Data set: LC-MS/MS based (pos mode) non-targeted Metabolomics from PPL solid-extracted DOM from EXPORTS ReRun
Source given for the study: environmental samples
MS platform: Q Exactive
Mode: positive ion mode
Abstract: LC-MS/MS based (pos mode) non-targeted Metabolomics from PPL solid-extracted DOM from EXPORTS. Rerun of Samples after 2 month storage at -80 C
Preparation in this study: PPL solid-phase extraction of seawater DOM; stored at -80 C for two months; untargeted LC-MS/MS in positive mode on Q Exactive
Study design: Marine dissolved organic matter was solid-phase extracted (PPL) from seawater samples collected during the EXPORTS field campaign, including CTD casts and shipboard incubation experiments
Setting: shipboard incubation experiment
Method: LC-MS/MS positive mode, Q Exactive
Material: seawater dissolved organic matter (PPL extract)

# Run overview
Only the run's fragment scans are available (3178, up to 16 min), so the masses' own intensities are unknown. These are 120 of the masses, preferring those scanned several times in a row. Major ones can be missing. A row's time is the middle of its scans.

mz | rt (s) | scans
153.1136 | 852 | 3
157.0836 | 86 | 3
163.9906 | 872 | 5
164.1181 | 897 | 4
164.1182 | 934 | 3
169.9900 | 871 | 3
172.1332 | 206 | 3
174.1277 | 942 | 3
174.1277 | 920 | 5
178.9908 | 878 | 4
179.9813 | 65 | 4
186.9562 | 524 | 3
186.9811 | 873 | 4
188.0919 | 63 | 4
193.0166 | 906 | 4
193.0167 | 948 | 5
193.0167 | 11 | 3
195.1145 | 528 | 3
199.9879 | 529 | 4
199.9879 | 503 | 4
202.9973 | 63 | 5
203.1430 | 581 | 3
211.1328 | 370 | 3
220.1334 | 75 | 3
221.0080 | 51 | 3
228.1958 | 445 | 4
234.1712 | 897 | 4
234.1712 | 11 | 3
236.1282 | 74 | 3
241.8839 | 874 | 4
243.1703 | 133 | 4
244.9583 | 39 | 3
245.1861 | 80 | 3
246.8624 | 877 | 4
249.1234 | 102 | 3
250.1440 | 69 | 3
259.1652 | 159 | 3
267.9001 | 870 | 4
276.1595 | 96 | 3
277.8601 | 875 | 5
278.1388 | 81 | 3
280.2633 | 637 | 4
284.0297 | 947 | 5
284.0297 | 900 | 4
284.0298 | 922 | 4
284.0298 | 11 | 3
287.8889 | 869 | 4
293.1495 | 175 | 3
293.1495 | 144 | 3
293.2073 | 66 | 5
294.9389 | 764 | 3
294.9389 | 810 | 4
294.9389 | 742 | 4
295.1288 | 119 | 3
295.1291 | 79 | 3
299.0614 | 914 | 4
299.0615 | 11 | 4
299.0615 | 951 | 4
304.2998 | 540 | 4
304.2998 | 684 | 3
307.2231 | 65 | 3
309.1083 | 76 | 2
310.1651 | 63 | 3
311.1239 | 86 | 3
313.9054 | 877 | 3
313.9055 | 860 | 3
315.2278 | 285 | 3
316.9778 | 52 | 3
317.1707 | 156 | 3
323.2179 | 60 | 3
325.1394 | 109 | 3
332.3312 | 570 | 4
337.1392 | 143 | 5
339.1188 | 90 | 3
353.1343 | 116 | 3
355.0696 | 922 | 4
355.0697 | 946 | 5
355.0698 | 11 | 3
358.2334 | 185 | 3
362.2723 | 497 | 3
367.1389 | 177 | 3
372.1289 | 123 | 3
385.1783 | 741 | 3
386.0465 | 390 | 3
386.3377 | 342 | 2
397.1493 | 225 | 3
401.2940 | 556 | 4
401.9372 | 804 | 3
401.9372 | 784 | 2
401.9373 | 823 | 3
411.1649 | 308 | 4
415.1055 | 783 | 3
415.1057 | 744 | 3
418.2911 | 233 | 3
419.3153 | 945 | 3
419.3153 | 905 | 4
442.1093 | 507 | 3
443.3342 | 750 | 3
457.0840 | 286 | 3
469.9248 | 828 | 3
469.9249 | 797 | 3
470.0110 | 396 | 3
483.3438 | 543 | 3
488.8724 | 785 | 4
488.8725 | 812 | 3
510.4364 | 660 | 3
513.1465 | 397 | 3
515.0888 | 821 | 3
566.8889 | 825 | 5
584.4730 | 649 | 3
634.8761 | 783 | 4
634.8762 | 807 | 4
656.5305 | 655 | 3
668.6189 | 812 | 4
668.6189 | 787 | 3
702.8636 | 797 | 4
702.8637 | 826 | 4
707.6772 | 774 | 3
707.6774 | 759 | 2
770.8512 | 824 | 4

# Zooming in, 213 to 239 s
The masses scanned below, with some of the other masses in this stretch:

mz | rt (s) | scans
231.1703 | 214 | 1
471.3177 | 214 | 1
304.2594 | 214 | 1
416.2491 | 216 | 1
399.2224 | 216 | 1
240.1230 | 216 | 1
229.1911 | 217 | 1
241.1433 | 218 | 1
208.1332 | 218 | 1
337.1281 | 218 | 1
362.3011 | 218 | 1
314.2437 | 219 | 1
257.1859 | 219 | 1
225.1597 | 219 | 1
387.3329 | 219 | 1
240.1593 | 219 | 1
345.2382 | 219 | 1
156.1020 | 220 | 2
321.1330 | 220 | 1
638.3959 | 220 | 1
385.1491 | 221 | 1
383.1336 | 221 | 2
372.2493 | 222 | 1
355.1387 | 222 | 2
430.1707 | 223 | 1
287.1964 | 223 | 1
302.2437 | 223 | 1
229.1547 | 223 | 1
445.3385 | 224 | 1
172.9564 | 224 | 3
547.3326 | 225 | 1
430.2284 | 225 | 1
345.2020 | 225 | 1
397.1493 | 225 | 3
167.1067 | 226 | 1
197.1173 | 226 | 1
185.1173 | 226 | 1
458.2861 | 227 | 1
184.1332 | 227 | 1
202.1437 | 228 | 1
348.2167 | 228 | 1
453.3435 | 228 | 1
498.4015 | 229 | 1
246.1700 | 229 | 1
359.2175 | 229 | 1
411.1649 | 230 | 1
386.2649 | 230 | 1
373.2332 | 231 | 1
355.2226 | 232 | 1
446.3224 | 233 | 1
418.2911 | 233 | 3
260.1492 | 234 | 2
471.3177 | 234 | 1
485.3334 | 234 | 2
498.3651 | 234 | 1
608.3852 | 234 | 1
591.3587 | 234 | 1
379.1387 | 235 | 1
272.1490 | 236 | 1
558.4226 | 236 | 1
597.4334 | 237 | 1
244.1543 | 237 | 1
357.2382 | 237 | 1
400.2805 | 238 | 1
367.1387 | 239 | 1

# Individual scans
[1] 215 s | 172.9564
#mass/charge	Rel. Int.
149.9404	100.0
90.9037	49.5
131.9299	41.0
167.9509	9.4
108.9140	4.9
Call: Likely inorganic or metal-containing ion. (p = 0.80)

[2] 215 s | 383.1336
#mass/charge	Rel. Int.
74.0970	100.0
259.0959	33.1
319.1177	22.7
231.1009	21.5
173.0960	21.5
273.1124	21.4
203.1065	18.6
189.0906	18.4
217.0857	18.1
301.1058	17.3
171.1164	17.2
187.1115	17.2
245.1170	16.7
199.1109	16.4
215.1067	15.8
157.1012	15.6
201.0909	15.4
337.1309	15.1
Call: C18H23O9+; most likely C18H22O9 as [M+H]+. No structure assigned. (p = 0.94).
Peak formulas, by exact mass: 157.1012: C12H13+ | 171.1164: C13H15+ | 173.0960: C12H13O+ | 187.1115: C13H15O+ | 189.0906: C12H13O2+ | 201.0909: C13H13O2+ | 203.1065: C13H15O2+ | 215.1067: C14H15O2+ | 217.0857: C13H13O3+ | 245.1170: C15H17O3+ | 273.1124: C16H17O4+ | 319.1177: C17H19O6+ loss of CH2O2 + H2O

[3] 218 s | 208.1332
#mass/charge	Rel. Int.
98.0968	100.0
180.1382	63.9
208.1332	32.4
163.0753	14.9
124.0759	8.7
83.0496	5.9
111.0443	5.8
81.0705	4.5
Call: The ion is C12H18NO2+. (p = 0.99).
Peak formulas, by exact mass: 81.0705: C6H9+ | 83.0496: C5H7O+ | 98.0968: C6H12N+ | 111.0443: C6H7O2+ loss of C6H11N | 124.0759: C7H10NO+ loss of C5H8O | 163.0753: C10H11O2+ loss of C2H7N | 180.1382: C11H18NO+ loss of CO | 208.1332: C12H18NO2+ precursor

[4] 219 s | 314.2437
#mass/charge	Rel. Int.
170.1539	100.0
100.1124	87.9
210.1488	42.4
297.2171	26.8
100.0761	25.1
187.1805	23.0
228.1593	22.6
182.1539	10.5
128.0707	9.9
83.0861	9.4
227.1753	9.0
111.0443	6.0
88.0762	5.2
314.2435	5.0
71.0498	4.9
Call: C16H32N3O3+; most likely C16H31N3O3 as [M+H]+. No structure assigned. (p = 0.92). Likely class: Fatty Acyls.
Peak formulas, by exact mass: 71.0498: C4H7O+ | 83.0861: C6H11+ | 88.0762: C4H10NO+ | 100.0761: C5H10NO+ | 100.1124: C6H14N+ | 111.0443: C6H7O2+ | 128.0707: C6H10NO2+ | 170.1539: C10H20NO+ | 182.1539: C11H20NO+ | 187.1805: C10H23N2O+ | 210.1488: C12H20NO2+ | 227.1753: C12H23N2O2+ loss of C4H9NO | 228.1593: C12H22NO3+ loss of C4H10N2 | 297.2171: C16H29N2O3+ loss of NH3 | 314.2435: C16H32N3O3+ precursor

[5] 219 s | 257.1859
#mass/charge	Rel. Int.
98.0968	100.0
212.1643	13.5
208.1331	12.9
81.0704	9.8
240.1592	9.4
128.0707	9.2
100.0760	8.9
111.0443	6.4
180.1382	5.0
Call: C13H25N2O3+; most likely C13H24N2O3 as [M+H]+. No structure assigned. (p = 0.89).
Peak formulas, by exact mass: 81.0704: C6H9+ | 98.0968: C6H12N+ | 100.0760: C5H10NO+ | 111.0443: C6H7O2+ | 128.0707: C6H10NO2+ | 180.1382: C11H18NO+ loss of C2H7NO2 | 208.1331: C12H18NO2+ | 212.1643: C12H22NO2+ loss of CH3NO | 240.1592: C13H22NO3+ loss of NH3

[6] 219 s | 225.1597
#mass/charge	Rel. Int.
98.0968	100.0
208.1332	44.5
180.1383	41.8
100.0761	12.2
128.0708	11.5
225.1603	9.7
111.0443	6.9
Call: The ion is C12H21N2O2+. (p = 0.99).
Peak formulas, by exact mass: 98.0968: C6H12N+ | 100.0761: C5H10NO+ | 111.0443: C6H7O2+ | 128.0708: C6H10NO2+ loss of C6H11N | 180.1383: C11H18NO+ loss of CH3NO | 208.1332: C12H18NO2+ loss of NH3 | 225.1603: C12H21N2O2+ precursor

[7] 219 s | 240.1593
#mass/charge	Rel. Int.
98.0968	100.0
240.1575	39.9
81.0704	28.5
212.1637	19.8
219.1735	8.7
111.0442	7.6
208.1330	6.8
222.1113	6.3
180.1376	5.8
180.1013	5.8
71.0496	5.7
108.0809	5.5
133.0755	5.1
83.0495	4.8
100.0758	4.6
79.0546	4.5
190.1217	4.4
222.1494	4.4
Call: Appears at about the same time as scan 5, and the two masses fit one molecule, C13H24N2O3, as [M+H]+ there and [M+H-NH3]+ here. The ion is then C13H22NO3+.
Peak formulas, by exact mass: 71.0496: C4H7O+ | 79.0546: C6H7+ | 81.0704: C6H9+ | 83.0495: C5H7O+ | 98.0968: C6H12N+ | 100.0758: C5H10NO+ | 108.0809: C7H10N+ | 111.0442: C6H7O2+ | 208.1330: C12H18NO2+ loss of CH4O | 222.1494: C13H20NO2+ loss of H2O | 240.1575: C13H22NO3+ precursor

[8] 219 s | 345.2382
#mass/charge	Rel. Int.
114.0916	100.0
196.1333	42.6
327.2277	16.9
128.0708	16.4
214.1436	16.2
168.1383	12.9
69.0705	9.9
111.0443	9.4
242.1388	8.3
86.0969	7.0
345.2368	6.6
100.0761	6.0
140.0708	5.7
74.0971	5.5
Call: C17H33N2O5+; most likely C17H32N2O5 as [M+H]+. No structure assigned. (p = 0.95).
Peak formulas, by exact mass: 69.0705: C5H9+ | 74.0971: C4H12N+ | 86.0969: C5H12N+ | 100.0761: C5H10NO+ | 111.0443: C6H7O2+ | 114.0916: C6H12NO+ | 128.0708: C6H10NO2+ | 140.0708: C7H10NO2+ | 168.1383: C10H18NO+ | 196.1333: C11H18NO2+ | 214.1436: C11H20NO3+ | 242.1388: C12H20NO4+ | 327.2277: C17H31N2O4+ loss of H2O | 345.2368: C17H33N2O5+ precursor

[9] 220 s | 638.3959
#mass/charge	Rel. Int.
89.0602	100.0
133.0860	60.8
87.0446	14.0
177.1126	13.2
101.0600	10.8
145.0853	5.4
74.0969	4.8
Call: C27H60NO15+; most likely C27H56O15 as [M+NH4]+. No structure assigned. (p = 0.95).
Candidates for C27H56O15 [M+NH4]+, with the chance of each: 0.11 OCCOCCOCCOCCOCCOCCOCCOCCOCCOCCOCCOCOCCOCCO | 0.10 OCCOCCOCCOCCOCCOCCOCC(O)COCCOCCOCCOCCOCCOCCO (in silico) | 0.79 none of these
Peak formulas, by exact mass: 87.0446: C4H7O2+ | 89.0602: C4H9O2+ | 101.0600: C5H9O2+ | 133.0860: C6H13O3+ | 145.0853: C7H13O3+ | 177.1126: C8H17O4+

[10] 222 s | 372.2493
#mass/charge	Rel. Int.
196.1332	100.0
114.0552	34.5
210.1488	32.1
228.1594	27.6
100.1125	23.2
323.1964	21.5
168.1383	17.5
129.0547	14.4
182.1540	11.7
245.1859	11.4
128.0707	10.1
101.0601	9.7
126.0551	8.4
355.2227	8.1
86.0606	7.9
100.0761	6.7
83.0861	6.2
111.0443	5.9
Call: The ion is C18H34N3O5+. (p = 0.99).
Peak formulas, by exact mass: 83.0861: C6H11+ | 86.0606: C4H8NO+ | 100.0761: C5H10NO+ | 100.1125: C6H14N+ | 101.0601: C5H9O2+ | 111.0443: C6H7O2+ | 114.0552: C5H8NO2+ | 126.0551: C6H8NO2+ | 128.0707: C6H10NO2+ | 129.0547: C6H9O3+ | 168.1383: C10H18NO+ | 182.1540: C11H20NO+ | 196.1332: C11H18NO2+ | 210.1488: C12H20NO2+ | 228.1594: C12H22NO3+ | 245.1859: C12H25N2O3+ | 355.2227: C18H31N2O5+ loss of NH3

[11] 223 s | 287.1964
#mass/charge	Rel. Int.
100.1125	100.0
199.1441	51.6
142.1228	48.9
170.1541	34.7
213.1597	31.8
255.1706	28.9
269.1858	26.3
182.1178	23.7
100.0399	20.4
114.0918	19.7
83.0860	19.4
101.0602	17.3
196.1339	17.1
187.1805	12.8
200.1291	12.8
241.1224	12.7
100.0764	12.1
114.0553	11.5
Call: C14H27N2O4+; most likely C14H26N2O4 as [M+H]+. No structure assigned. (p = 0.83).
Peak formulas, by exact mass: 83.0860: C6H11+ | 100.0399: C4H6NO2+ | 100.0764: C5H10NO+ | 100.1125: C6H14N+ | 101.0602: C5H9O2+ | 114.0553: C5H8NO2+ | 114.0918: C6H12NO+ | 142.1228: C8H16NO+ | 170.1541: C10H20NO+ | 182.1178: C10H16NO2+ | 187.1805: C10H23N2O+ | 196.1339: C11H18NO2+ loss of C3H9NO2 | 199.1441: C10H19N2O2+ loss of C4H8O2 | 200.1291: C10H18NO3+ loss of C4H9NO | 213.1597: C11H21N2O2+ loss of C3H6O2 | 255.1706: C13H23N2O3+ loss of CH4O | 269.1858: C14H25N2O3+ loss of H2O

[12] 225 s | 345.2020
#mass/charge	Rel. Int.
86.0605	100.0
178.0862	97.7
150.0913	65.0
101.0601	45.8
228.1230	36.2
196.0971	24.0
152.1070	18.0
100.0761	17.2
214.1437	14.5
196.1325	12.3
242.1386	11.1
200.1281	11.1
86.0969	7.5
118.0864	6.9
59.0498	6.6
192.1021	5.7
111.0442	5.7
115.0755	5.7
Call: C16H29N2O6+; most likely C16H28N2O6 as [M+H]+. No structure assigned. (p = 0.96). Likely class: Carboxylic acids and derivatives.
Candidates for C16H28N2O6 [M+H]+, with the chance of each: 0.24 O=C(O)CCCNC(=O)CCCCCCC(=O)NCCCC(=O)O | 0.05 COC(=O)CCCNC(=O)CCCCC(=O)NCCCC(=O)OC (in silico) | 0.03 CC(C)C(NC(=O)CCCCC(=O)NC(C(=O)O)C(C)C)C(=O)O | 0.68 none of these
Peak formulas, by exact mass: 59.0498: C3H7O+ | 86.0605: C4H8NO+ | 86.0969: C5H12N+ | 100.0761: C5H10NO+ | 101.0601: C5H9O2+ | 111.0442: C6H7O2+ | 115.0755: C6H11O2+ | 118.0864: C5H12NO2+ | 150.0913: C9H12NO+ | 152.1070: C9H14NO+ | 178.0862: C10H12NO2+ | 196.0971: C10H14NO3+ | 200.1281: C10H18NO3+ | 214.1437: C11H20NO3+ | 228.1230: C11H18NO4+ | 242.1386: C12H20NO4+

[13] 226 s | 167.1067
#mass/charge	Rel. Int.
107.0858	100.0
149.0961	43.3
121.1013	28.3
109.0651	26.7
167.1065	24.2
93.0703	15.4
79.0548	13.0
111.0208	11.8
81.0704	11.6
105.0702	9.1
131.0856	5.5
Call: The ion is C10H15O2+. (p = 1.00).
Peak formulas, by exact mass: 79.0548: C6H7+ loss of C4H8O2 | 81.0704: C6H9+ loss of C4H6O2 | 93.0703: C7H9+ loss of C3H6O2 | 105.0702: C8H9+ loss of C2H6O2 | 107.0858: C8H11+ loss of C2H4O2 | 109.0651: C7H9O+ loss of C3H6O | 121.1013: C9H13+ loss of CH2O2 | 131.0856: C10H11+ loss of 2 H2O | 149.0961: C10H13O+ loss of H2O | 167.1065: C10H15O2+ precursor

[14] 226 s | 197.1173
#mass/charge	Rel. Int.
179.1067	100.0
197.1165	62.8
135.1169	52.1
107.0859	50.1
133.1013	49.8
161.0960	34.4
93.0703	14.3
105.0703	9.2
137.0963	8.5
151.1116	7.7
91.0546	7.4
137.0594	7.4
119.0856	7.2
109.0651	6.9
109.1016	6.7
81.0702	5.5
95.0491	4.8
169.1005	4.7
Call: [M+H]+ of Loliolide (C11H16O3); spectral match. O=C1C=C2C(C)(C)CC(O)CC2(C)O1.
Peak formulas, by exact mass: 81.0702: C6H9+ | 91.0546: C7H7+ | 93.0703: C7H9+ | 95.0491: C6H7O+ | 105.0703: C8H9+ loss of C3H8O3 | 107.0859: C8H11+ loss of C3H6O3 | 109.0651: C7H9O+ loss of C4H8O2 | 109.1016: C8H13+ loss of C3H4O3 | 119.0856: C9H11+ loss of C2H6O3 | 133.1013: C10H13+ loss of CH2O2 + H2O | 135.1169: C10H15+ loss of CH2O3 | 137.0594: C8H9O2+ loss of C3H8O | 137.0963: C9H13O+ loss of C2H4O2 | 151.1116: C10H15O+ loss of CH2O2 | 161.0960: C11H13O+ loss of 2 H2O | 179.1067: C11H15O2+ loss of H2O | 197.1165: C11H17O3+ precursor

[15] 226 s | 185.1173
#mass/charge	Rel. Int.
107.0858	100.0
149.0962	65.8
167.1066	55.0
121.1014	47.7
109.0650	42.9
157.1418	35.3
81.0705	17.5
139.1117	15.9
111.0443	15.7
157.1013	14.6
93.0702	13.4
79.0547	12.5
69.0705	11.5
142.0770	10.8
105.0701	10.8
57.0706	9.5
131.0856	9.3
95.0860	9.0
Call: The ion is C10H17O3+. (p = 1.00).
Peak formulas, by exact mass: 57.0706: C4H9+ | 69.0705: C5H9+ | 79.0547: C6H7+ | 81.0705: C6H9+ | 93.0702: C7H9+ loss of C3H8O3 | 95.0860: C7H11+ loss of C3H6O3 | 105.0701: C8H9+ | 107.0858: C8H11+ loss of C2H6O3 | 109.0650: C7H9O+ loss of C3H8O2 | 111.0443: C6H7O2+ loss of C4H10O | 121.1014: C9H13+ loss of CH2O2 + H2O | 131.0856: C10H11+ loss of 3 H2O | 139.1117: C9H15O+ loss of CH2O2 | 149.0962: C10H13O+ loss of 2 H2O | 167.1066: C10H15O2+ loss of H2O

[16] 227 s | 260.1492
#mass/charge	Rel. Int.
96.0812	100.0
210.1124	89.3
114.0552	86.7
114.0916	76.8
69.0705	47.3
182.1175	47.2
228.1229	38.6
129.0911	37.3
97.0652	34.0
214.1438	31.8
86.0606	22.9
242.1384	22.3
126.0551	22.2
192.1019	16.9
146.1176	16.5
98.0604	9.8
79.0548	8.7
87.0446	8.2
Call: C12H22NO5+; most likely C12H21NO5 as [M+H]+. No structure assigned. (p = 1.00). Likely class: Fatty Acyls.
Candidates for C12H21NO5 [M+H]+, with the chance of each: 0.15 COC(=O)CCCCCNC(=O)CCCC(=O)O (in silico) | 0.05 6-(5-carboxypentylamino)-6-oxohexanoic acid, O=C(O)CCCCCNC(=O)CCCCC(=O)O | 0.80 none of these
Peak formulas, by exact mass: 69.0705: C5H9+ | 79.0548: C6H7+ | 86.0606: C4H8NO+ | 87.0446: C4H7O2+ | 96.0812: C6H10N+ | 97.0652: C6H9O+ | 98.0604: C5H8NO+ | 114.0552: C5H8NO2+ | 114.0916: C6H12NO+ | 126.0551: C6H8NO2+ | 129.0911: C7H13O2+ | 146.1176: C7H16NO2+ | 182.1175: C10H16NO2+ loss of C2H6O3 | 192.1019: C11H14NO2+ | 210.1124: C11H16NO3+ | 214.1438: C11H20NO3+ loss of CH2O2 | 228.1229: C11H18NO4+ loss of CH4O | 242.1384: C12H20NO4+ loss of H2O

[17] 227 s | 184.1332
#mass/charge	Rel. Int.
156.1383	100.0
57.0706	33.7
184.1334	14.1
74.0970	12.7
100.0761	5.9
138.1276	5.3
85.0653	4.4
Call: The ion is C10H18NO2+. (p = 1.00).
Peak formulas, by exact mass: 57.0706: C4H9+ | 74.0970: C4H12N+ | 85.0653: C5H9O+ loss of C5H9NO | 100.0761: C5H10NO+ loss of C5H8O | 138.1276: C9H16N+ loss of CH2O2 | 156.1383: C9H18NO+ loss of CO | 184.1334: C10H18NO2+ precursor

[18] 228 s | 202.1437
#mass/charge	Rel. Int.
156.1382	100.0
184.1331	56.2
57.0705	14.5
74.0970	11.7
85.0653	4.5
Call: C10H20NO3+; most likely C10H19NO3 as [M+H]+. No structure assigned. (p = 0.92). Likely class: Carboxylic acids and derivatives.
Peak formulas, by exact mass: 57.0705: C4H9+ | 74.0970: C4H12N+ | 85.0653: C5H9O+ | 156.1382: C9H18NO+ loss of CH2O2 | 184.1331: C10H18NO2+ loss of H2O

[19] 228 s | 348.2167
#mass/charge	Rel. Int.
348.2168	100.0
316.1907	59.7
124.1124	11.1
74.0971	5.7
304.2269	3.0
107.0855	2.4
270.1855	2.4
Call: C20H30NO4+; most likely C20H29NO4 as [M+H]+. No structure assigned. (p = 0.85).
Peak formulas, by exact mass: 74.0971: C4H12N+ | 107.0855: C8H11+ | 124.1124: C8H14N+ | 270.1855: C18H24NO+ loss of C2H6O3 | 304.2269: C19H30NO2+ loss of CO2 | 316.1907: C19H26NO3+ loss of CH4O | 348.2168: C20H30NO4+ precursor

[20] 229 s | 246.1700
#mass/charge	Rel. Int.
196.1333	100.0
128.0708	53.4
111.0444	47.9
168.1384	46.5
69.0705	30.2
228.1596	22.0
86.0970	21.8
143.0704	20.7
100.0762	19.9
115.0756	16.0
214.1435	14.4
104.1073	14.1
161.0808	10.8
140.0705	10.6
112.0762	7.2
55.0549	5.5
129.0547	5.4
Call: The ion is C12H24NO4+. (p = 1.00).
Peak formulas, by exact mass: 55.0549: C4H7+ | 69.0705: C5H9+ | 86.0970: C5H12N+ | 100.0762: C5H10NO+ | 104.1073: C5H14NO+ | 111.0444: C6H7O2+ | 112.0762: C6H10NO+ | 115.0756: C6H11O2+ | 128.0708: C6H10NO2+ | 129.0547: C6H9O3+ | 143.0704: C7H11O3+ | 161.0808: C7H13O4+ loss of C5H11N | 168.1384: C10H18NO+ loss of C2H6O3 | 196.1333: C11H18NO2+ | 214.1435: C11H20NO3+ loss of CH4O | 228.1596: C12H22NO3+ loss of H2O

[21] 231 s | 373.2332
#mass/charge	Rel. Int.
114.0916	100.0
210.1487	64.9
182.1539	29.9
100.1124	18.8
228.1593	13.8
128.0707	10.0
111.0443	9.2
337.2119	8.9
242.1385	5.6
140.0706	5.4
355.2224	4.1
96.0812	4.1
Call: C18H33N2O6+; most likely C18H32N2O6 as [M+H]+. No structure assigned. (p = 0.99).
Candidates for C18H32N2O6 [M+H]+, with the chance of each: 0.18 O=C(O)CCCCCNC(=O)CCCCC(=O)NCCCCCC(=O)O | 0.15 O=C(O)CCCCCNC(=O)CCCCCNC(=O)CCCCC(=O)O (in silico) | 0.67 none of these
Peak formulas, by exact mass: 96.0812: C6H10N+ | 100.1124: C6H14N+ | 111.0443: C6H7O2+ | 114.0916: C6H12NO+ | 128.0707: C6H10NO2+ | 140.0706: C7H10NO2+ | 182.1539: C11H20NO+ | 210.1487: C12H20NO2+ | 228.1593: C12H22NO3+ | 242.1385: C12H20NO4+

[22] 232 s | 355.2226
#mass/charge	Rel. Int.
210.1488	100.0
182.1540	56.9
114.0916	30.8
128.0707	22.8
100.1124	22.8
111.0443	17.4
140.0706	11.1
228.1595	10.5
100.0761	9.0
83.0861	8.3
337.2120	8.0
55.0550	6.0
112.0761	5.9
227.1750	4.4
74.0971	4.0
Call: Elutes with scan 21, and together they fit one molecule, C18H32N2O6, as [M+H]+ there and [M+H-H2O]+ here. So this ion is probably C18H31N2O5+.
Candidates, with the chance of each: 0.16 O=C(O)CCCCC(=O)NCCCCCCNC(=O)CCCCC(=O)O as [M+H-H2O]+ | 0.05 O=C1CCCCC(=O)OC(=O)CCCCC(=O)NCCCCCCN1 as [M+H]+ (in silico) | 0.79 none of these
Peak formulas, by exact mass: 55.0550: C4H7+ | 74.0971: C4H12N+ | 83.0861: C6H11+ | 100.0761: C5H10NO+ | 100.1124: C6H14N+ | 111.0443: C6H7O2+ | 112.0761: C6H10NO+ | 114.0916: C6H12NO+ | 128.0707: C6H10NO2+ | 140.0706: C7H10NO2+ | 182.1540: C11H20NO+ | 210.1488: C12H20NO2+ | 228.1595: C12H22NO3+

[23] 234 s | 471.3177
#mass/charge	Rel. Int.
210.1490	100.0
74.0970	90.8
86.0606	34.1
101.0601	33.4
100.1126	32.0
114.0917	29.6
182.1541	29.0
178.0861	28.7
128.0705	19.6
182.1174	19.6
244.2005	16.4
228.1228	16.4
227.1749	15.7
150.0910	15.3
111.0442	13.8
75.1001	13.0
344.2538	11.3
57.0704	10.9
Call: Tentative composition C23H43N4O6+. The call may need more than this one scan. (p = 0.70).
Peak formulas, by exact mass: 57.0704: C4H9+ | 74.0970: C4H12N+ | 86.0606: C4H8NO+ | 100.1126: C6H14N+ | 101.0601: C5H9O2+ | 111.0442: C6H7O2+ | 114.0917: C6H12NO+ | 128.0705: C6H10NO2+ | 150.0910: C9H12NO+ | 178.0861: C10H12NO2+ | 182.1174: C10H16NO2+ | 182.1541: C11H20NO+ | 210.1490: C12H20NO2+ | 228.1228: C11H18NO4+

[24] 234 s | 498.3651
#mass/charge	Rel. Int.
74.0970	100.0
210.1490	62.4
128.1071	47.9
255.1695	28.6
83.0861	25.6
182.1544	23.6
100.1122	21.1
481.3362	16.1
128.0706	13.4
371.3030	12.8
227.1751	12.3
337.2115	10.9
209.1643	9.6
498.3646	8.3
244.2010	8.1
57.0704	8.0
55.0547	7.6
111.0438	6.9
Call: C25H48N5O5+; most likely C25H47N5O5 as [M+H]+. No structure assigned. (p = 0.94).
Peak formulas, by exact mass: 55.0547: C4H7+ | 57.0704: C4H9+ | 74.0970: C4H12N+ | 83.0861: C6H11+ | 100.1122: C6H14N+ | 111.0438: C6H7O2+ | 128.0706: C6H10NO2+ | 128.1071: C7H14NO+ | 182.1544: C11H20NO+ | 210.1490: C12H20NO2+ | 227.1751: C12H23N2O2+ | 255.1695: C11H21N5O2+• | 337.2115: C16H27N5O3+• | 371.3030: C19H39N4O3+ | 498.3646: C25H48N5O5+ precursor

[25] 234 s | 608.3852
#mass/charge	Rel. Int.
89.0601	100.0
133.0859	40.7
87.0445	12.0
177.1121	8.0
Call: Formula C26H54O14, ion [M+NH4]+. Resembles HO-PEG13-OH (OCCOCCOCCOCCOCCOCCOCCOCCOCCOCCOCCOCCOCCO) but not peak for peak; possibly an isomer.
Peak formulas, by exact mass: 87.0445: C4H7O2+ | 89.0601: C4H9O2+ | 133.0859: C6H13O3+ | 177.1121: C8H17O4+

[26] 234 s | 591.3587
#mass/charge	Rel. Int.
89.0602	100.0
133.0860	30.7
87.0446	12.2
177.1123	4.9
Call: Comes out with scan 25, and the two masses fit one molecule, C26H54O14, as [M+NH4]+ there and [M+H]+ here. C26H54O14, [M+H]+: HO-PEG13-OH or an isomer (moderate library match). OCCOCCOCCOCCOCCOCCOCCOCCOCCOCCOCCOCCOCCO.
Peak formulas, by exact mass: 87.0446: C4H7O2+ | 89.0602: C4H9O2+ | 133.0860: C6H13O3+ | 177.1123: C8H17O4+

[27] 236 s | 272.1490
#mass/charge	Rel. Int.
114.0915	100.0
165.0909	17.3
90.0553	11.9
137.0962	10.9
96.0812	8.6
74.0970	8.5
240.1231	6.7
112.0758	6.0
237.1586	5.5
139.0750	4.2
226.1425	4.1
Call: C13H22NO5+; most likely C13H21NO5 as [M+H]+. No structure assigned. (p = 0.92).
Peak formulas, by exact mass: 74.0970: C4H12N+ | 90.0553: C3H8NO2+ | 96.0812: C6H10N+ | 112.0758: C6H10NO+ | 114.0915: C6H12NO+ | 137.0962: C9H13O+ | 139.0750: C8H11O2+ | 165.0909: C10H13O2+ | 240.1231: C12H18NO4+ loss of CH4O

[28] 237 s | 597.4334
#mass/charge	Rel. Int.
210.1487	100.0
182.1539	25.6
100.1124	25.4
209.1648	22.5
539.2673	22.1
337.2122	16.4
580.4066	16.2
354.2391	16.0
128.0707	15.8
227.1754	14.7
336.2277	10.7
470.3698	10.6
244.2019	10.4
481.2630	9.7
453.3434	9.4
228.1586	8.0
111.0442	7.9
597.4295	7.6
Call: C30H57N6O6+; most likely C30H56N6O6 as [M+H]+. No structure assigned. (p = 0.94). Likely class: Fatty Acyls.
Candidates for C30H56N6O6 [M+H]+, with the chance of each: 0.14 NC(=O)CCCCC(=O)NCCCCCCNC(=O)CCCCC(=O)NCCCCCCNC(=O)CCCCC(N)=O (in silico) | 0.86 none of these
Peak formulas, by exact mass: 100.1124: C6H14N+ | 111.0442: C6H7O2+ | 128.0707: C6H10NO2+ | 182.1539: C11H20NO+ | 209.1648: C12H21N2O+ | 210.1487: C12H20NO2+ | 227.1754: C12H23N2O2+ | 244.2019: C12H26N3O2+ | 336.2277: C16H28N6O2+• | 337.2122: C18H29N2O4+ | 354.2391: C18H32N3O4+ | 453.3434: C24H45N4O4+ | 597.4295: C30H57N6O6+ precursor

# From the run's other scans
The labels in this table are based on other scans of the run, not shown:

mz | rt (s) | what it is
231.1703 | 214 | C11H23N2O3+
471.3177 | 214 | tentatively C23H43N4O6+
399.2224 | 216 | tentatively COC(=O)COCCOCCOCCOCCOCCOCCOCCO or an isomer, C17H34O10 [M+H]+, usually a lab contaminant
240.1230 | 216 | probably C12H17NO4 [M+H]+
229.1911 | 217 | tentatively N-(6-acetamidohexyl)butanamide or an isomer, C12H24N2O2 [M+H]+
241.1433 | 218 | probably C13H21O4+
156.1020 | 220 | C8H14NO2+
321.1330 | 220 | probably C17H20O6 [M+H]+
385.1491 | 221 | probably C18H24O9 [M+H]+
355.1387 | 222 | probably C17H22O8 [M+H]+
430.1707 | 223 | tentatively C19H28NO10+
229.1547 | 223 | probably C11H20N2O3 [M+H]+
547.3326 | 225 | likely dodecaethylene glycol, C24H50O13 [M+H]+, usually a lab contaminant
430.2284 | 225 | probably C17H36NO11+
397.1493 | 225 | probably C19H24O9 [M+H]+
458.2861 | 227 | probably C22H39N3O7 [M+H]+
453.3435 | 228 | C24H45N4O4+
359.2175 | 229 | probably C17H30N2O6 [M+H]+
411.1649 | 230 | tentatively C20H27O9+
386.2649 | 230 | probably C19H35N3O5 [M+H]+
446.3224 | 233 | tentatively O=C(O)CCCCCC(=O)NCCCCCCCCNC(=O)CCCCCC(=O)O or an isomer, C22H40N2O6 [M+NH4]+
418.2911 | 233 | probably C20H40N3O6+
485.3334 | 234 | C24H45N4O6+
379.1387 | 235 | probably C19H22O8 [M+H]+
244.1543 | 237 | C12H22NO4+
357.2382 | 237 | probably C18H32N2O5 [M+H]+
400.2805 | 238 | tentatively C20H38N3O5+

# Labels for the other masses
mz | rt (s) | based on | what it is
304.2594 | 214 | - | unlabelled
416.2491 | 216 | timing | probably [M+NH4]+ of the molecule that gives 399.2224 (tentatively COC(=O)COCCOCCOCCOCCOCCOCCOCCO or an isomer), usually a lab contaminant
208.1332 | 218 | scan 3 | C12H18NO2+
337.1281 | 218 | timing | probably [M+H-H2O]+ of the molecule that gives 355.1387 (C17H22O8)
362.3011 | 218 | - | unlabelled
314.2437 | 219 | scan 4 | probably C16H31N3O3 [M+H]+
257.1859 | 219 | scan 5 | probably C13H24N2O3 [M+H]+
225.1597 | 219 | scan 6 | C12H21N2O2+
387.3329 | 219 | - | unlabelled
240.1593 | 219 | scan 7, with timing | probably [M+H-NH3]+ of the molecule that gives 257.1859 (C13H24N2O3)
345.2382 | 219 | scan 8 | probably C17H32N2O5 [M+H]+
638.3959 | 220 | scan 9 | probably C27H56O15 [M+NH4]+
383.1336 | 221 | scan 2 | probably C18H22O9 [M+H]+
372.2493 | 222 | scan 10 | C18H34N3O5+
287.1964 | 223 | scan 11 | probably C14H26N2O4 [M+H]+
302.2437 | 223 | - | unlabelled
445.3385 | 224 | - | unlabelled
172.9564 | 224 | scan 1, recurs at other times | probably an inorganic or metal-containing ion (perhaps background, or a peak's tail)
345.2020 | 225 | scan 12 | probably C16H28N2O6 [M+H]+
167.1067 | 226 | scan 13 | C10H15O2+
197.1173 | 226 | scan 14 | putatively Loliolide, C11H16O3 [M+H]+
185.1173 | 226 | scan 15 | C10H17O3+
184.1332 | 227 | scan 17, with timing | probably [M+H-H2O]+ of the molecule that gives 202.1437 (C10H19NO3)
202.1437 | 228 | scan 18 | probably C10H19NO3 [M+H]+
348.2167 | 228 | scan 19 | probably C20H29NO4 [M+H]+
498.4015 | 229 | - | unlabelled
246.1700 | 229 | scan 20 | C12H24NO4+
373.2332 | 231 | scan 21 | probably C18H32N2O6 [M+H]+
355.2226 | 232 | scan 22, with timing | probably [M+H-H2O]+ of the molecule that gives 373.2332 (C18H32N2O6)
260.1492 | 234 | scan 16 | probably C12H21NO5 [M+H]+
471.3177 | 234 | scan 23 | tentatively C23H43N4O6+
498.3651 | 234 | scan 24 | probably C25H47N5O5 [M+H]+
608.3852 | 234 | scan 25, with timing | probably [M+NH4]+ of the molecule that gives 591.3587 (tentatively HO-PEG13-OH or an isomer), usually a lab contaminant
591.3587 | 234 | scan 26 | tentatively HO-PEG13-OH or an isomer, C26H54O14 [M+H]+, usually a lab contaminant
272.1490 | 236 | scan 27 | probably C13H21NO5 [M+H]+
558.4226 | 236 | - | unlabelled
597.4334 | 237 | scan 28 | probably C30H56N6O6 [M+H]+
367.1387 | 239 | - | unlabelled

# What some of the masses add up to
- At 216 s, 2 masses probably come from one molecule, tentatively COC(=O)COCCOCCOCCOCCOCCOCCOCCO or an isomer (C17H34O10), usually a lab contaminant: 399.2224 [M+H]+ and 416.2491 [M+NH4]+.
- At 219 s, 2 masses probably come from one molecule, C13H24N2O3: 257.1859 [M+H]+ and 240.1593 [M+H-NH3]+.
- At 222 s, 2 masses probably come from one molecule, C17H22O8: 355.1387 [M+H]+ and 337.1281 [M+H-H2O]+.
- At 228 s, 2 masses probably come from one molecule, C10H19NO3: 202.1437 [M+H]+ and 184.1332 [M+H-H2O]+.
- At 231 s, 2 masses probably come from one molecule, C18H32N2O6: 373.2332 [M+H]+ and 355.2226 [M+H-H2O]+.
- At 234 s, 2 masses probably come from one molecule, tentatively HO-PEG13-OH or an isomer (C26H54O14), usually a lab contaminant: 591.3587 [M+H]+ and 608.3852 [M+NH4]+.